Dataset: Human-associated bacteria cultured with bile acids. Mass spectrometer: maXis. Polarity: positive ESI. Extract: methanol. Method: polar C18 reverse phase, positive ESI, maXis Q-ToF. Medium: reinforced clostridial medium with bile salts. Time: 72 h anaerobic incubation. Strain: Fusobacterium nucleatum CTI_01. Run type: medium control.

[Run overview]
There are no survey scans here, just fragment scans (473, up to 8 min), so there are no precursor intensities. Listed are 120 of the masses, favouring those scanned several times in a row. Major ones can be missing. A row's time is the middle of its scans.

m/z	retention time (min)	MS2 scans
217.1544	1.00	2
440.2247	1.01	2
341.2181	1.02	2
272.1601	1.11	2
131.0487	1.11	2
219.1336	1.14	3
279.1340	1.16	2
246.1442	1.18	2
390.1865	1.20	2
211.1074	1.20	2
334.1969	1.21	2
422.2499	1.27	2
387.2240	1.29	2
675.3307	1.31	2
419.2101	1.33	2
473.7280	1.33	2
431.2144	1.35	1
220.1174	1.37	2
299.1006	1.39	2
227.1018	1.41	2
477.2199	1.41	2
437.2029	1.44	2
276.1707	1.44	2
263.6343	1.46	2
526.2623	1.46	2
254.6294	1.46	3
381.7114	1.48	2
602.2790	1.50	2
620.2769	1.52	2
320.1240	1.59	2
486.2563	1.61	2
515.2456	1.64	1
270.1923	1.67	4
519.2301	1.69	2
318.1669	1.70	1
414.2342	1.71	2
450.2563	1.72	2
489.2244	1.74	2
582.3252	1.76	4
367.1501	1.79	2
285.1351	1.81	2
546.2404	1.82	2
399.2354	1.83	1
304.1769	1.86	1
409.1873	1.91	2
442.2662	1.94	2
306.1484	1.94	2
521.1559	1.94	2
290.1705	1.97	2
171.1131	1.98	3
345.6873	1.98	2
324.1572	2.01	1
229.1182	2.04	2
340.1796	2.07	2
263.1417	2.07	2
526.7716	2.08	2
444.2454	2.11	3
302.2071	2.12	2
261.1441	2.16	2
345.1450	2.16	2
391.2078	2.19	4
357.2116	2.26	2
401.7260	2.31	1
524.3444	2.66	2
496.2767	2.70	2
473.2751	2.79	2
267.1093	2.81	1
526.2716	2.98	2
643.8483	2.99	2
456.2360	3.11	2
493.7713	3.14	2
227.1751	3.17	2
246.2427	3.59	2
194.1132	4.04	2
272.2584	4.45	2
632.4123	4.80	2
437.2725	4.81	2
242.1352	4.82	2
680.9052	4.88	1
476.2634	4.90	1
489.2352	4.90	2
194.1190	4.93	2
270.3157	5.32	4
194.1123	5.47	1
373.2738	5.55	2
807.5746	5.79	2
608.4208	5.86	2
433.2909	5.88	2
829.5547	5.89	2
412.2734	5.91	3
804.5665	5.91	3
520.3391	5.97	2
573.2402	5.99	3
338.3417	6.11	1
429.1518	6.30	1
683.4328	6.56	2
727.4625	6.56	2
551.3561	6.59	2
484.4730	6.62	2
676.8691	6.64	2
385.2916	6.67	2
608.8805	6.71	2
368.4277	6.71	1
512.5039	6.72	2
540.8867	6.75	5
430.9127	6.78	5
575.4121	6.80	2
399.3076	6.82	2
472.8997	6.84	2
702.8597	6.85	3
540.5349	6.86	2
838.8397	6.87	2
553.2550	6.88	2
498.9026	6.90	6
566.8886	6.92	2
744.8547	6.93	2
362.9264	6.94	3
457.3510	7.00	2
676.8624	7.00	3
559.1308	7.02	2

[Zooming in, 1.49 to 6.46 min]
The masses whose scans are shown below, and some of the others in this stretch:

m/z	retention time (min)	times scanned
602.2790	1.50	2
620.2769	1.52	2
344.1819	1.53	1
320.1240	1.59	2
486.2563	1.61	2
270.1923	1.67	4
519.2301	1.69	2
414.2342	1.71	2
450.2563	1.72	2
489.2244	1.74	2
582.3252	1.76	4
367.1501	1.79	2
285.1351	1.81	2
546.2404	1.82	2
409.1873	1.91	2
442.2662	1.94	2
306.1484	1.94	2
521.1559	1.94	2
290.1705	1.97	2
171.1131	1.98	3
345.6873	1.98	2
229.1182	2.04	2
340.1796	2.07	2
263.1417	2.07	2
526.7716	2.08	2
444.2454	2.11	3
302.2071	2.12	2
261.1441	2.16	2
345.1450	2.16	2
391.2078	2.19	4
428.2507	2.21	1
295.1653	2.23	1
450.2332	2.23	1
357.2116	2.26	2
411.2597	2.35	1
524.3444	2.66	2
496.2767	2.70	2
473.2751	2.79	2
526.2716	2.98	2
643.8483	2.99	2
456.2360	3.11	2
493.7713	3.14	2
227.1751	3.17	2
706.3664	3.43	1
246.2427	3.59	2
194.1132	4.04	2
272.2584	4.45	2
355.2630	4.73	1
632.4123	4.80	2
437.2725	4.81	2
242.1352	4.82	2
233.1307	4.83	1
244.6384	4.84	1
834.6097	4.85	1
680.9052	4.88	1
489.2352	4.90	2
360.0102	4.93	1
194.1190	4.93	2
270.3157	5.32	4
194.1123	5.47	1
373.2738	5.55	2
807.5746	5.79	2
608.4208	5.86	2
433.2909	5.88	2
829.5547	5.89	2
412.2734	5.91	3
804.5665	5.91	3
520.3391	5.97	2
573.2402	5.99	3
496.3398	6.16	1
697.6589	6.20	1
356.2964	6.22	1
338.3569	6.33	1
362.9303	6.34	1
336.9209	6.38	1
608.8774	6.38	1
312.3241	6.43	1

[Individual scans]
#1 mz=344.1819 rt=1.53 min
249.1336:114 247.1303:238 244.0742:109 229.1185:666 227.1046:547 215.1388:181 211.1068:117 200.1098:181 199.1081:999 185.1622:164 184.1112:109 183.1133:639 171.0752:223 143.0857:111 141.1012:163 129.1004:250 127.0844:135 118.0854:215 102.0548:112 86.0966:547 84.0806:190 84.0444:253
Ion C15H26N3O6+, likely [M+H]+ of C15H25N3O6; structure open.
Candidates for C15H25N3O6 [M+H]+, with the chance of each:
  Pro-Glu-Val, CC(C)C(NC(=O)C(CCC(=O)O)NC(=O)C1CCCN1)C(=O)O (0.19)
  something else (0.81)
Assigned peaks:
  84.0444 C4H6NO+
  84.0806 C5H10N+
  86.0966 C5H12N+
  102.0548 C4H8NO2+
  118.0854 C5H12NO2+
  143.0857 C11H11+
  183.1133 C9H15N2O2+ (loss of C6H11NO4)
  184.1112 C13H14N+
  199.1081 C9H15N2O3+ (loss of C6H11NO3)
  211.1068 C10H15N2O3+ (loss of C5H11NO3)
  215.1388 C10H19N2O3+ (loss of C5H7NO3)
  227.1046 C13H13N3O+•
  229.1185 C10H17N2O4+ (loss of C5H9NO2)
  247.1303 C10H19N2O5+ (loss of C5H7NO)
  249.1336 C11H21O6+ (loss of C4H5N3)

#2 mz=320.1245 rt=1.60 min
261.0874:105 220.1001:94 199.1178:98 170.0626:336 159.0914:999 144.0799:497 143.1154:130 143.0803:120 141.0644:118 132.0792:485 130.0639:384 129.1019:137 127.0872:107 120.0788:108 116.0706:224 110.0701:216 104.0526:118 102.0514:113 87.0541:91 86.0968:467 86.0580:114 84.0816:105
Ion C15H18N3O5+, likely [M+H]+ of C15H17N3O5; structure open. Class: Carboxylic acids and derivatives. A better scan would help confirm this.
Candidates for C15H17N3O5 [M+H]+, with the chance of each:
  Tryptophyl-Aspartate, NC(Cc1c[nH]c2ccccc12)C(=O)NC(CC(=O)O)C(=O)O (0.45)
  aspartyltryptophan, NC(CC(=O)O)C(=O)NC(Cc1c[nH]c2ccccc12)C(=O)O (0.03)
  something else (0.52)
Assigned peaks:
  84.0816 C5H10N+
  86.0968 C5H12N+
  116.0706 C5H10NO2+
  127.0872 C6H11N2O+ (loss of C9H7NO4)
  129.1019 C6H13N2O+ (loss of C9H5NO4)
  144.0799 C10H10N+ (loss of C5H8N2O5)
  159.0914 C10H11N2+ (loss of C5H7NO5)
  261.0874 C13H13N2O4+ (loss of C2H5NO)

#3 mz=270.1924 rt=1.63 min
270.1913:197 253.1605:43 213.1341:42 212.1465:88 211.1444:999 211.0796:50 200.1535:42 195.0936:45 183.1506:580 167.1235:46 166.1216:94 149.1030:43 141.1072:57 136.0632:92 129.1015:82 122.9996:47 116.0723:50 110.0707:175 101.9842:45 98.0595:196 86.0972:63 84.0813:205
Ion C12H24N5O2+, likely [M+H]+ of C12H23N5O2; structure open. Class: Carboxylic acids and derivatives.
Candidates for C12H23N5O2 [M+H]+, with the chance of each:
  cyclo(L-Leu-Arg), CC(C)CC1NC(=O)C(CCCNC(=N)N)NC1=O (0.38)
  CCC(C)C1NC(=O)C(CCCNC(=N)N)NC1=O (in silico) (0.04)
  something else (0.58)
Assigned peaks:
  84.0813 C5H10N+ (loss of C7H14N4O2)
  86.0972 C5H12N+ (loss of C7H12N4O2)
  98.0595 C5H8NO+ (loss of C7H16N4O)
  110.0707 C5H8N3+ (loss of C7H16N2O2)
  129.1015 C6H13N2O+ (loss of C6H11N3O)
  149.1030 C4H13N4O2+ (loss of C8H11N)
  211.1444 C11H19N2O2+ (loss of CH5N3)
  213.1341 C9H17N4O2+ (loss of C3H7N)
  270.1913 precursor

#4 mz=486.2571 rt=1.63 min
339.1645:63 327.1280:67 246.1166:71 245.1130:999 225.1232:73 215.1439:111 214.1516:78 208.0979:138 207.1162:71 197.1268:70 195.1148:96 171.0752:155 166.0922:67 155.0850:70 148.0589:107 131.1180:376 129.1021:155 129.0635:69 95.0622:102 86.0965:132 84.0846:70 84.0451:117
Tentative composition C21H36N5O8+. A better scan would help confirm this.
Assigned peaks:
  84.0451 C4H6NO+
  86.0965 C5H12N+
  129.1021 C6H13N2O+
  131.1180 C6H15N2O+
  155.0850 C12H11+
  171.0752 C5H9N5O2+•
  207.1162 C16H15+
  208.0979 C11H14NO3+
  215.1439 C15H19O+
  225.1232 C11H17N2O3+
  245.1130 C10H17N2O5+
  327.1280 C13H19N4O6+ (loss of C8H17NO2)
  339.1645 C15H23N4O5+ (loss of C6H13NO3)

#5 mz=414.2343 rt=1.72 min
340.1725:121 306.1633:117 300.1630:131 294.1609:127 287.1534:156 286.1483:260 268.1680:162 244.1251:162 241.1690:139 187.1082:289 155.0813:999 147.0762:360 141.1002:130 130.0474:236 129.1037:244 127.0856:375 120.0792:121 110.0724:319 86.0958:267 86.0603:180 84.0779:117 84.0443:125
Tentative composition C18H32N5O6+.
Candidates for C18H31N5O6 [M+H]+, with the chance of each:
  CC(C)CC(NC(=O)CNC(=O)C1CCCN1)C(=O)NC(CCC(N)=O)C(=O)O (0.21)
  something else (0.79)
Assigned peaks:
  84.0443 C4H6NO+
  86.0603 C4H8NO+
  86.0958 C5H12N+
  147.0762 C5H11N2O3+
  155.0813 C7H11N2O2+
  187.1082 C8H15N2O3+
  241.1690 C16H21N2+
  244.1251 C5H18N5O6+ (loss of C13H14)
  340.1725 C15H24N4O5+•

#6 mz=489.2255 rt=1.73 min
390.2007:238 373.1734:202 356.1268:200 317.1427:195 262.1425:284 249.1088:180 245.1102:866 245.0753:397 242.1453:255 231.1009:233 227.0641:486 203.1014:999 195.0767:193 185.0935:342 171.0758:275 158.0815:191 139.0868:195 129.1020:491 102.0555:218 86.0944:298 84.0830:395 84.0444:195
Fragments with one fitting formula: 171.0758 C7H11N2O3+, 158.0815 C7H12NO3+, 139.0868 C7H11N2O+, 102.0555 C4H8NO2+, 84.0444 C4H6NO+.

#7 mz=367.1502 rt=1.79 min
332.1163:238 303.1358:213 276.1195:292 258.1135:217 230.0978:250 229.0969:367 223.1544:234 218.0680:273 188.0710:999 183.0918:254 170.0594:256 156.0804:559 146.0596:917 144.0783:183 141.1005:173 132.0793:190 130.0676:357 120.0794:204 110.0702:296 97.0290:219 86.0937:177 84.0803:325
[M+H]+ of C17H22N2O7; a weak lead is 1-beta-D-Glucopyranosyl-L-tryptophan, NC(Cc1cn(C2OC(CO)C(O)C(O)C2O)c2ccccc12)C(=O)O or something close to it.
Candidates for C17H22N2O7 [M+H]+, with the chance of each:
  1-beta-D-Glucopyranosyl-L-tryptophan, NC(Cc1cn(C2OC(CO)C(O)C(O)C2O)c2ccccc12)C(=O)O (0.43)
  something else (0.57)
Assigned peaks:
  84.0803 C5H10N+
  97.0290 C5H5O2+
  146.0596 C9H8NO+
  156.0804 C11H10N+
  170.0594 C11H8NO+ (loss of C6H15NO6)
  183.0918 C12H11N2+ (loss of C5H12O7)
  188.0710 C11H10NO2+ (loss of C6H13NO5)
  218.0680 C11H10N2O3+•
  229.0969 C13H13N2O2+ (loss of C4H10O5)
  258.1135 C15H16NO3+ (loss of C2H7NO4)

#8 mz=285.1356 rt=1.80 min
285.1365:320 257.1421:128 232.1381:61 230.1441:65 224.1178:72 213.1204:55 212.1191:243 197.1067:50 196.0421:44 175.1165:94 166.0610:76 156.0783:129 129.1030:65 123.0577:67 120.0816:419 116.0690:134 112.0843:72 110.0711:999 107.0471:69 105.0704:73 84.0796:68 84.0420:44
Ion C15H17N4O2+, likely [M+H]+ of C15H16N4O2; structure open. A better scan would help confirm this.
Candidates for C15H16N4O2 [M+H]+, with the chance of each:
  CYCLO(-HIS-PHE), O=C1NC(Cc2cnc[nH]2)C(=O)NC1Cc1ccccc1 (0.28)
  something else (0.72)
Assigned peaks:
  105.0704 C8H9+ (loss of C7H8N4O2)
  110.0711 C5H8N3+ (loss of C10H9NO2)
  120.0816 C8H10N+ (loss of C7H7N3O2)
  166.0610 C7H8N3O2+ (loss of C8H9N)
  197.1067 C13H13N2+ (loss of C2H4N2O2)
  212.1191 C13H14N3+ (loss of C2H3NO2)
  224.1178 C14H14N3+ (loss of CH3NO2)
  285.1365 precursor

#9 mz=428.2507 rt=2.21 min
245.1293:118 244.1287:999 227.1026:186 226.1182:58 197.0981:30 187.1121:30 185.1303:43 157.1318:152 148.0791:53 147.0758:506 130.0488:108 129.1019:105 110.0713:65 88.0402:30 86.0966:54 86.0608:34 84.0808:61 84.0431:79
Ion C19H34N5O6+, likely [M+H]+ of C19H33N5O6; structure open. Class: Polypeptides.
Candidates for C19H33N5O6 [M+H]+, with the chance of each:
  CCC(C)C(NC(=O)C(C)N)C(=O)N1CCCC1C(=O)NC(CCC(N)=O)C(=O)O (in silico) (0.13)
  CC(C)CC(NC(=O)C(C)N)C(=O)N1CCCC1C(=O)NC(CCC(N)=O)C(=O)O (in silico) (0.08)
  something else (0.79)
Assigned peaks:
  84.0808 C5H10N+
  86.0966 C5H12N+
  110.0713 C5H8N3+
  129.1019 C6H13N2O+
  147.0758 C5H11N2O3+
  226.1182 C10H16N3O3+
  227.1026 C10H15N2O4+
  244.1287 C10H18N3O4+ (loss of C9H16N2O2)

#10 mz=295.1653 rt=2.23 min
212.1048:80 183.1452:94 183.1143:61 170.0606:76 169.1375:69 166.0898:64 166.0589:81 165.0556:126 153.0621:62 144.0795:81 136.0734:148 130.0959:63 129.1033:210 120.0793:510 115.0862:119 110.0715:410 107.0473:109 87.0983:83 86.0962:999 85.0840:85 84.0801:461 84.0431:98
Ion C15H23N2O4+, likely [M+H]+ of C15H22N2O4; structure open.
Candidates for C15H22N2O4 [M+H]+, with the chance of each:
  H-Leu-Tyr-OH, CC(C)CC(N)C(=O)NC(Cc1ccc(O)cc1)C(=O)O (0.10)
  something else (0.90)
Assigned peaks:
  84.0801 C5H10N+
  86.0962 C5H12N+
  115.0862 C5H11N2O+ (loss of C10H12O3)

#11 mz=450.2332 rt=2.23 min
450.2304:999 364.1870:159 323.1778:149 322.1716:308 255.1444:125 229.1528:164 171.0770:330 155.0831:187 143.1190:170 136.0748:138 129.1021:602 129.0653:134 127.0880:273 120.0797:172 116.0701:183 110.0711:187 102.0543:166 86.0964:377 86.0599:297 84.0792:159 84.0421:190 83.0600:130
Appears at about the same time as scan 9, and the two masses fit one molecule, C19H33N5O6, as [M+H]+ there and [M+Na]+ here. That would make the ion C19H33N5NaO6+.
Assigned peaks:
  83.0600 C4H7N2+
  84.0421 C2H7NNaO+
  86.0599 C4H8NO+
  86.0964 C5H12N+
  102.0543 C4H8NO2+
  110.0711 C5H8N3+
  116.0701 C5H10NO2+
  129.0653 C5H9N2O2+
  129.1021 C6H13N2O+
  136.0748 C8H10NO+
  229.1528 C9H22N2NaO3+
  255.1444 C11H19N4O3+ (loss of C8H14NNaO3)
  364.1870 C18H26N3O5+
  450.2304 precursor

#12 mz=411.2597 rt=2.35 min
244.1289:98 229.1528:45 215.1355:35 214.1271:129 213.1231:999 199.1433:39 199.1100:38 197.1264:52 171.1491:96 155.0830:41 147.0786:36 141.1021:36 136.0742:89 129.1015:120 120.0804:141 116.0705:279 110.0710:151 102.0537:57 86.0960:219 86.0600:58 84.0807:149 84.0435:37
Ion C20H35N4O5+, likely [M+H]+ of C20H34N4O5; structure open. Class: Polypeptides.
Candidates for C20H34N4O5 [M+H]+, with the chance of each:
  CC(C)C(N)C(=O)NC(C(=O)N1CCCC1C(=O)N1CCCC1C(=O)O)C(C)C (0.48)
  something else (0.52)
Assigned peaks:
  84.0807 C5H10N+
  86.0600 C4H8NO+
  86.0960 C5H12N+
  110.0710 C5H8N3+
  116.0705 C5H10NO2+
  120.0804 C8H10N+
  129.1015 C6H13N2O+
  171.1491 C9H19N2O+
  213.1231 C10H17N2O3+ (loss of C10H18N2O2)
  244.1289 C10H18N3O4+ (loss of C10H17NO)

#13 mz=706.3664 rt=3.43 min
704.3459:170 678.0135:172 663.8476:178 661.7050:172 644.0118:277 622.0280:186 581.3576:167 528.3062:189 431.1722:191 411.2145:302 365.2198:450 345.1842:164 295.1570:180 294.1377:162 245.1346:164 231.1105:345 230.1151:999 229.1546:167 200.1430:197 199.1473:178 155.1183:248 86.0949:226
Level 4: C43H48FN3O5 | [M+H]+.
Assigned peaks:
  155.1183 C8H15N2O+
  199.1473 C15H19+
  200.1430 C14H18N+
  229.1546 C11H21N2O3+
  230.1151 C6H17FN3O5+
  245.1346 C16H18FO+
  365.2198 C20H31NO5+•
  431.1722 C26H25NO5+•
  528.3062 C38H39FN+ (loss of C5H10N2O5)
  581.3576 C37H47N3O3+•

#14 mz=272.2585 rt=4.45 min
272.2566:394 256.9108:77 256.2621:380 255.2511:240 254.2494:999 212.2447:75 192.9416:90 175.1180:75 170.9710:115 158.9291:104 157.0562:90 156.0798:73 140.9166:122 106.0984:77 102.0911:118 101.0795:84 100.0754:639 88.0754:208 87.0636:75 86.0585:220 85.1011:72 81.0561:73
Composition C16H34NO2+; not identified further.

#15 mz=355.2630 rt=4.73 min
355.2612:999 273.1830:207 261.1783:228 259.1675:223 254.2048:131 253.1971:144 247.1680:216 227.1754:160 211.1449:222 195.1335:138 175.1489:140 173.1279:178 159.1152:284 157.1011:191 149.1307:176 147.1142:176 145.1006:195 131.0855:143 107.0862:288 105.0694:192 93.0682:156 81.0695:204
Composition C24H35O2+; not identified further.

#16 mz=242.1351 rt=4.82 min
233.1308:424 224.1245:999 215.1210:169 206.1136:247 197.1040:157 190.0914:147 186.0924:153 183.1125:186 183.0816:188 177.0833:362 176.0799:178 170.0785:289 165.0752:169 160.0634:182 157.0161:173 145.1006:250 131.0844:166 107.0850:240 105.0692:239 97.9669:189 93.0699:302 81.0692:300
Neutral losses: H2O to 224.1245, 2 H2O to 206.1136.

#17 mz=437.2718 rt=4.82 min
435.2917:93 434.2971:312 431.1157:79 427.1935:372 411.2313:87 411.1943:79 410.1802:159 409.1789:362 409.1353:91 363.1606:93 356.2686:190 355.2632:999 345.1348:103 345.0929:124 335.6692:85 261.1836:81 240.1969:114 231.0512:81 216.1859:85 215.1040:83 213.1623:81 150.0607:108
Tentative composition C25H41O4S+. A better scan would help confirm this. Much of the strong signal is not assigned to this ion.

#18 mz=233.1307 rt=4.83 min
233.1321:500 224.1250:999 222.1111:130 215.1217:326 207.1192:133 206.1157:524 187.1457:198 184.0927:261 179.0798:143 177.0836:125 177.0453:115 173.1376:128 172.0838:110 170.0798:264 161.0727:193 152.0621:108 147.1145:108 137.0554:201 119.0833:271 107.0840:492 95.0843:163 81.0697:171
Fragments with one fitting formula: 81.0697 C6H9+.

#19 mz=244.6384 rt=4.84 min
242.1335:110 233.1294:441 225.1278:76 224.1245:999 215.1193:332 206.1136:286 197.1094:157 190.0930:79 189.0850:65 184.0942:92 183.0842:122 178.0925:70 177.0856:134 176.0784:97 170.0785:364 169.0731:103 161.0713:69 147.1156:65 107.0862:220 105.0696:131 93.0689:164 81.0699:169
Not annotated.

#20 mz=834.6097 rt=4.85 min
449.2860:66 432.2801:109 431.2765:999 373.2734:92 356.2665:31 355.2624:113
Tentative composition C48H84NO10+.

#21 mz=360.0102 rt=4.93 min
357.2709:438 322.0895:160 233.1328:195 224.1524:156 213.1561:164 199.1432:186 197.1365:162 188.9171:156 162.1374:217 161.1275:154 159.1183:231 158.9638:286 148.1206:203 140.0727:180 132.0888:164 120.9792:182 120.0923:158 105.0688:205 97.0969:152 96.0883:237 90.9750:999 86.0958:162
Fragments with one fitting formula: 86.0958 C5H12N+.

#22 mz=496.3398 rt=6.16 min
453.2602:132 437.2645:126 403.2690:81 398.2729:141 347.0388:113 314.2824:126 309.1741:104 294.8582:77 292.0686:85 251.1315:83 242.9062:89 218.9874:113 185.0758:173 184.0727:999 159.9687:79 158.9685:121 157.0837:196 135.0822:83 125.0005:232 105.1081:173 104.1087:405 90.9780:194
Composition C24H51NO7P+; not identified further.

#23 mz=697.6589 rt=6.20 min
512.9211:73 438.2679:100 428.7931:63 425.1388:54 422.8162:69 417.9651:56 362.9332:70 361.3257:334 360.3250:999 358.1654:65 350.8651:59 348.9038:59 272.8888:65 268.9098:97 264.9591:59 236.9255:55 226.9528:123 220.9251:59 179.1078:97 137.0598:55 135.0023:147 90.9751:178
Composition C44H86N2NaO2+; not identified further. A better scan would help confirm this.
Assigned peaks:
  137.0598 C8H9O2+

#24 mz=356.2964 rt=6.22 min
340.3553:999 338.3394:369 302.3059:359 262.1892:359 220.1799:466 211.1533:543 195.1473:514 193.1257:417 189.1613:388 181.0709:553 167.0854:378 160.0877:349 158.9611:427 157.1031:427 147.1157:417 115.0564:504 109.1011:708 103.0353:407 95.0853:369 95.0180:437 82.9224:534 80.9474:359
Tentative composition C24H38NO+. A better scan would help confirm this. Much of the strong signal is not assigned to this ion.

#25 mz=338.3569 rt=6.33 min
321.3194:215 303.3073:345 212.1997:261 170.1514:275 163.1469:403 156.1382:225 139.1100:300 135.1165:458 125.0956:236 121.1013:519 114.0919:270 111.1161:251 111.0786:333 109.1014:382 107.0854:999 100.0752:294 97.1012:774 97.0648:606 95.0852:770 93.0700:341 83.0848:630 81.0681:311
Fragments with one fitting formula: 135.1165 C10H15+, 121.1013 C9H13+, 114.0919 C6H12NO+, 111.1161 C8H15+, 109.1014 C8H13+, 107.0854 C8H11+, 97.1012 C7H13+, 95.0852 C7H11+, 93.0700 C7H9+, 83.0848 C6H11+.

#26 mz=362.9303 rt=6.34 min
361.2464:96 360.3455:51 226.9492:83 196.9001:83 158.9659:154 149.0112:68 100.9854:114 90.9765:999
Probably not a sample metabolite as such: salt cluster ion, C2H9O10SNa6+.

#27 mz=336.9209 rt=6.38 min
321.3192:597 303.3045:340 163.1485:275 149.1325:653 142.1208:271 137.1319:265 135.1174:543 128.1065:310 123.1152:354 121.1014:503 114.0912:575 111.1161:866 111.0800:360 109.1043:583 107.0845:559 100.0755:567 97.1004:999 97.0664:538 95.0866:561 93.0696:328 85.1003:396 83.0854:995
Fragments with one fitting formula: 135.1174 C10H15+, 121.1014 C9H13+, 111.1161 C8H15+, 97.1004 C7H13+, 93.0696 C7H9+, 85.1003 C6H13+, 83.0854 C6H11+.

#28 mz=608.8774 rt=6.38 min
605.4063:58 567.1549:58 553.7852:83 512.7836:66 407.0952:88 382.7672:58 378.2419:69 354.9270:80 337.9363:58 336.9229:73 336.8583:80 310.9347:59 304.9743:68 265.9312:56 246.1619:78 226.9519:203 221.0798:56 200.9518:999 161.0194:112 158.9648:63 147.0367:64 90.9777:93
Reads as inorganic or metal-containing ion.

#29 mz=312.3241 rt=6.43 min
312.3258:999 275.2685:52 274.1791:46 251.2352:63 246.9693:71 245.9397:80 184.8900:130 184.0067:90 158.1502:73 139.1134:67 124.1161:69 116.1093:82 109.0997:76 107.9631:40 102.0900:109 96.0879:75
Tentative composition C20H42NO+. A better scan would help confirm this.

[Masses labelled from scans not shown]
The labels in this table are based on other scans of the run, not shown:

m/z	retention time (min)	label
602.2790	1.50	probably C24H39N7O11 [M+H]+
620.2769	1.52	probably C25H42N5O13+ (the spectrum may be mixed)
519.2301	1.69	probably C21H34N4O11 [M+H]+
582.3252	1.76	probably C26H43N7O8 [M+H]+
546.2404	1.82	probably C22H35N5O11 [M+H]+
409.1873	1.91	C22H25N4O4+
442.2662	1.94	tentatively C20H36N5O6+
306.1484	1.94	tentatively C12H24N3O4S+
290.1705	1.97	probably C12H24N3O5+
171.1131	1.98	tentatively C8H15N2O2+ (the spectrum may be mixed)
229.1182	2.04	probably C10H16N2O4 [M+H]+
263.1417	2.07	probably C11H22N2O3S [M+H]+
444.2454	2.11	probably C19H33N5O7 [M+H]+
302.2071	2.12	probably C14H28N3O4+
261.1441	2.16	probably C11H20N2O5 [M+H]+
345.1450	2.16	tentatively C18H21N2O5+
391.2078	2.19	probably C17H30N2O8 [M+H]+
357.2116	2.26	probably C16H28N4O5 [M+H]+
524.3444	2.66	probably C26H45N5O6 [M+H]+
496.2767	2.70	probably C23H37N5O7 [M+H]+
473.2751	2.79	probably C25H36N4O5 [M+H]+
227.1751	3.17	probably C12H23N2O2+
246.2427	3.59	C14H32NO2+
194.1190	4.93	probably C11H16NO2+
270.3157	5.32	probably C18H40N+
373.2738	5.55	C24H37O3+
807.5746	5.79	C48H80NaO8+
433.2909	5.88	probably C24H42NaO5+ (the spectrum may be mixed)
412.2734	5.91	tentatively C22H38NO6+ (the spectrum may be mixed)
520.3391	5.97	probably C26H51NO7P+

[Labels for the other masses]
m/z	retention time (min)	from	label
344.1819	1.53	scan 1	probably C15H25N3O6 [M+H]+
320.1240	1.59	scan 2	probably C15H17N3O5 [M+H]+
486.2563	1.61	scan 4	tentatively C21H36N5O8+
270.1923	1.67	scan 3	probably C12H23N5O2 [M+H]+
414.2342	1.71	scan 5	tentatively C18H32N5O6+
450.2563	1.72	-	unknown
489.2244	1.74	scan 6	unknown
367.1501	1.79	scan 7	tentatively 1-beta-D-Glucopyranosyl-L-tryptophan or an isomer, C17H22N2O7 [M+H]+
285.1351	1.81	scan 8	probably C15H16N4O2 [M+H]+
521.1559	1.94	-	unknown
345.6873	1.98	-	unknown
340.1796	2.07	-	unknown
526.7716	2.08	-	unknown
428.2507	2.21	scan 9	probably C19H33N5O6 [M+H]+
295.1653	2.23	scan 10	probably C15H22N2O4 [M+H]+
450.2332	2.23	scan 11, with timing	probably [M+Na]+ of the molecule that gives 428.2507 (C19H33N5O6)
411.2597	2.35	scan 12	probably C20H34N4O5 [M+H]+
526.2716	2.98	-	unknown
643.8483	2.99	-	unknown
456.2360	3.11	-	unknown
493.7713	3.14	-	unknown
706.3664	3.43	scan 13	probably C43H48FN3O5 [M+H]+
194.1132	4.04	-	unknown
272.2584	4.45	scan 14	probably C16H34NO2+
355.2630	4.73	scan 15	probably C24H35O2+
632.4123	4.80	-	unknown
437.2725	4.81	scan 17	tentatively C25H41O4S+ (the spectrum may be mixed)
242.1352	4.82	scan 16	unknown
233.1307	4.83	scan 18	unknown
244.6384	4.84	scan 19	unknown
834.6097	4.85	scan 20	tentatively C48H84NO10+
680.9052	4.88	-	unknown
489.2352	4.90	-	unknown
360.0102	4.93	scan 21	unknown
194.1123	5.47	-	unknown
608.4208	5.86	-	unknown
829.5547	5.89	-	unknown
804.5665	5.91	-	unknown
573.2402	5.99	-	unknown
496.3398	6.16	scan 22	probably C24H51NO7P+
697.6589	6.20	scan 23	probably C44H86N2NaO2+
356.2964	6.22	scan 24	tentatively C24H38NO+ (the spectrum may be mixed)
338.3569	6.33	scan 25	unknown
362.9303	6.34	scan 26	probably a salt cluster ion
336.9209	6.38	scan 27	unknown
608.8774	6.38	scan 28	probably an inorganic or metal-containing ion
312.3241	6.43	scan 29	tentatively C20H42NO+

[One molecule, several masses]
- At 2.21 min, 2 masses probably come from one molecule, C19H33N5O6: 428.2507 [M+H]+ and 450.2332 [M+Na]+.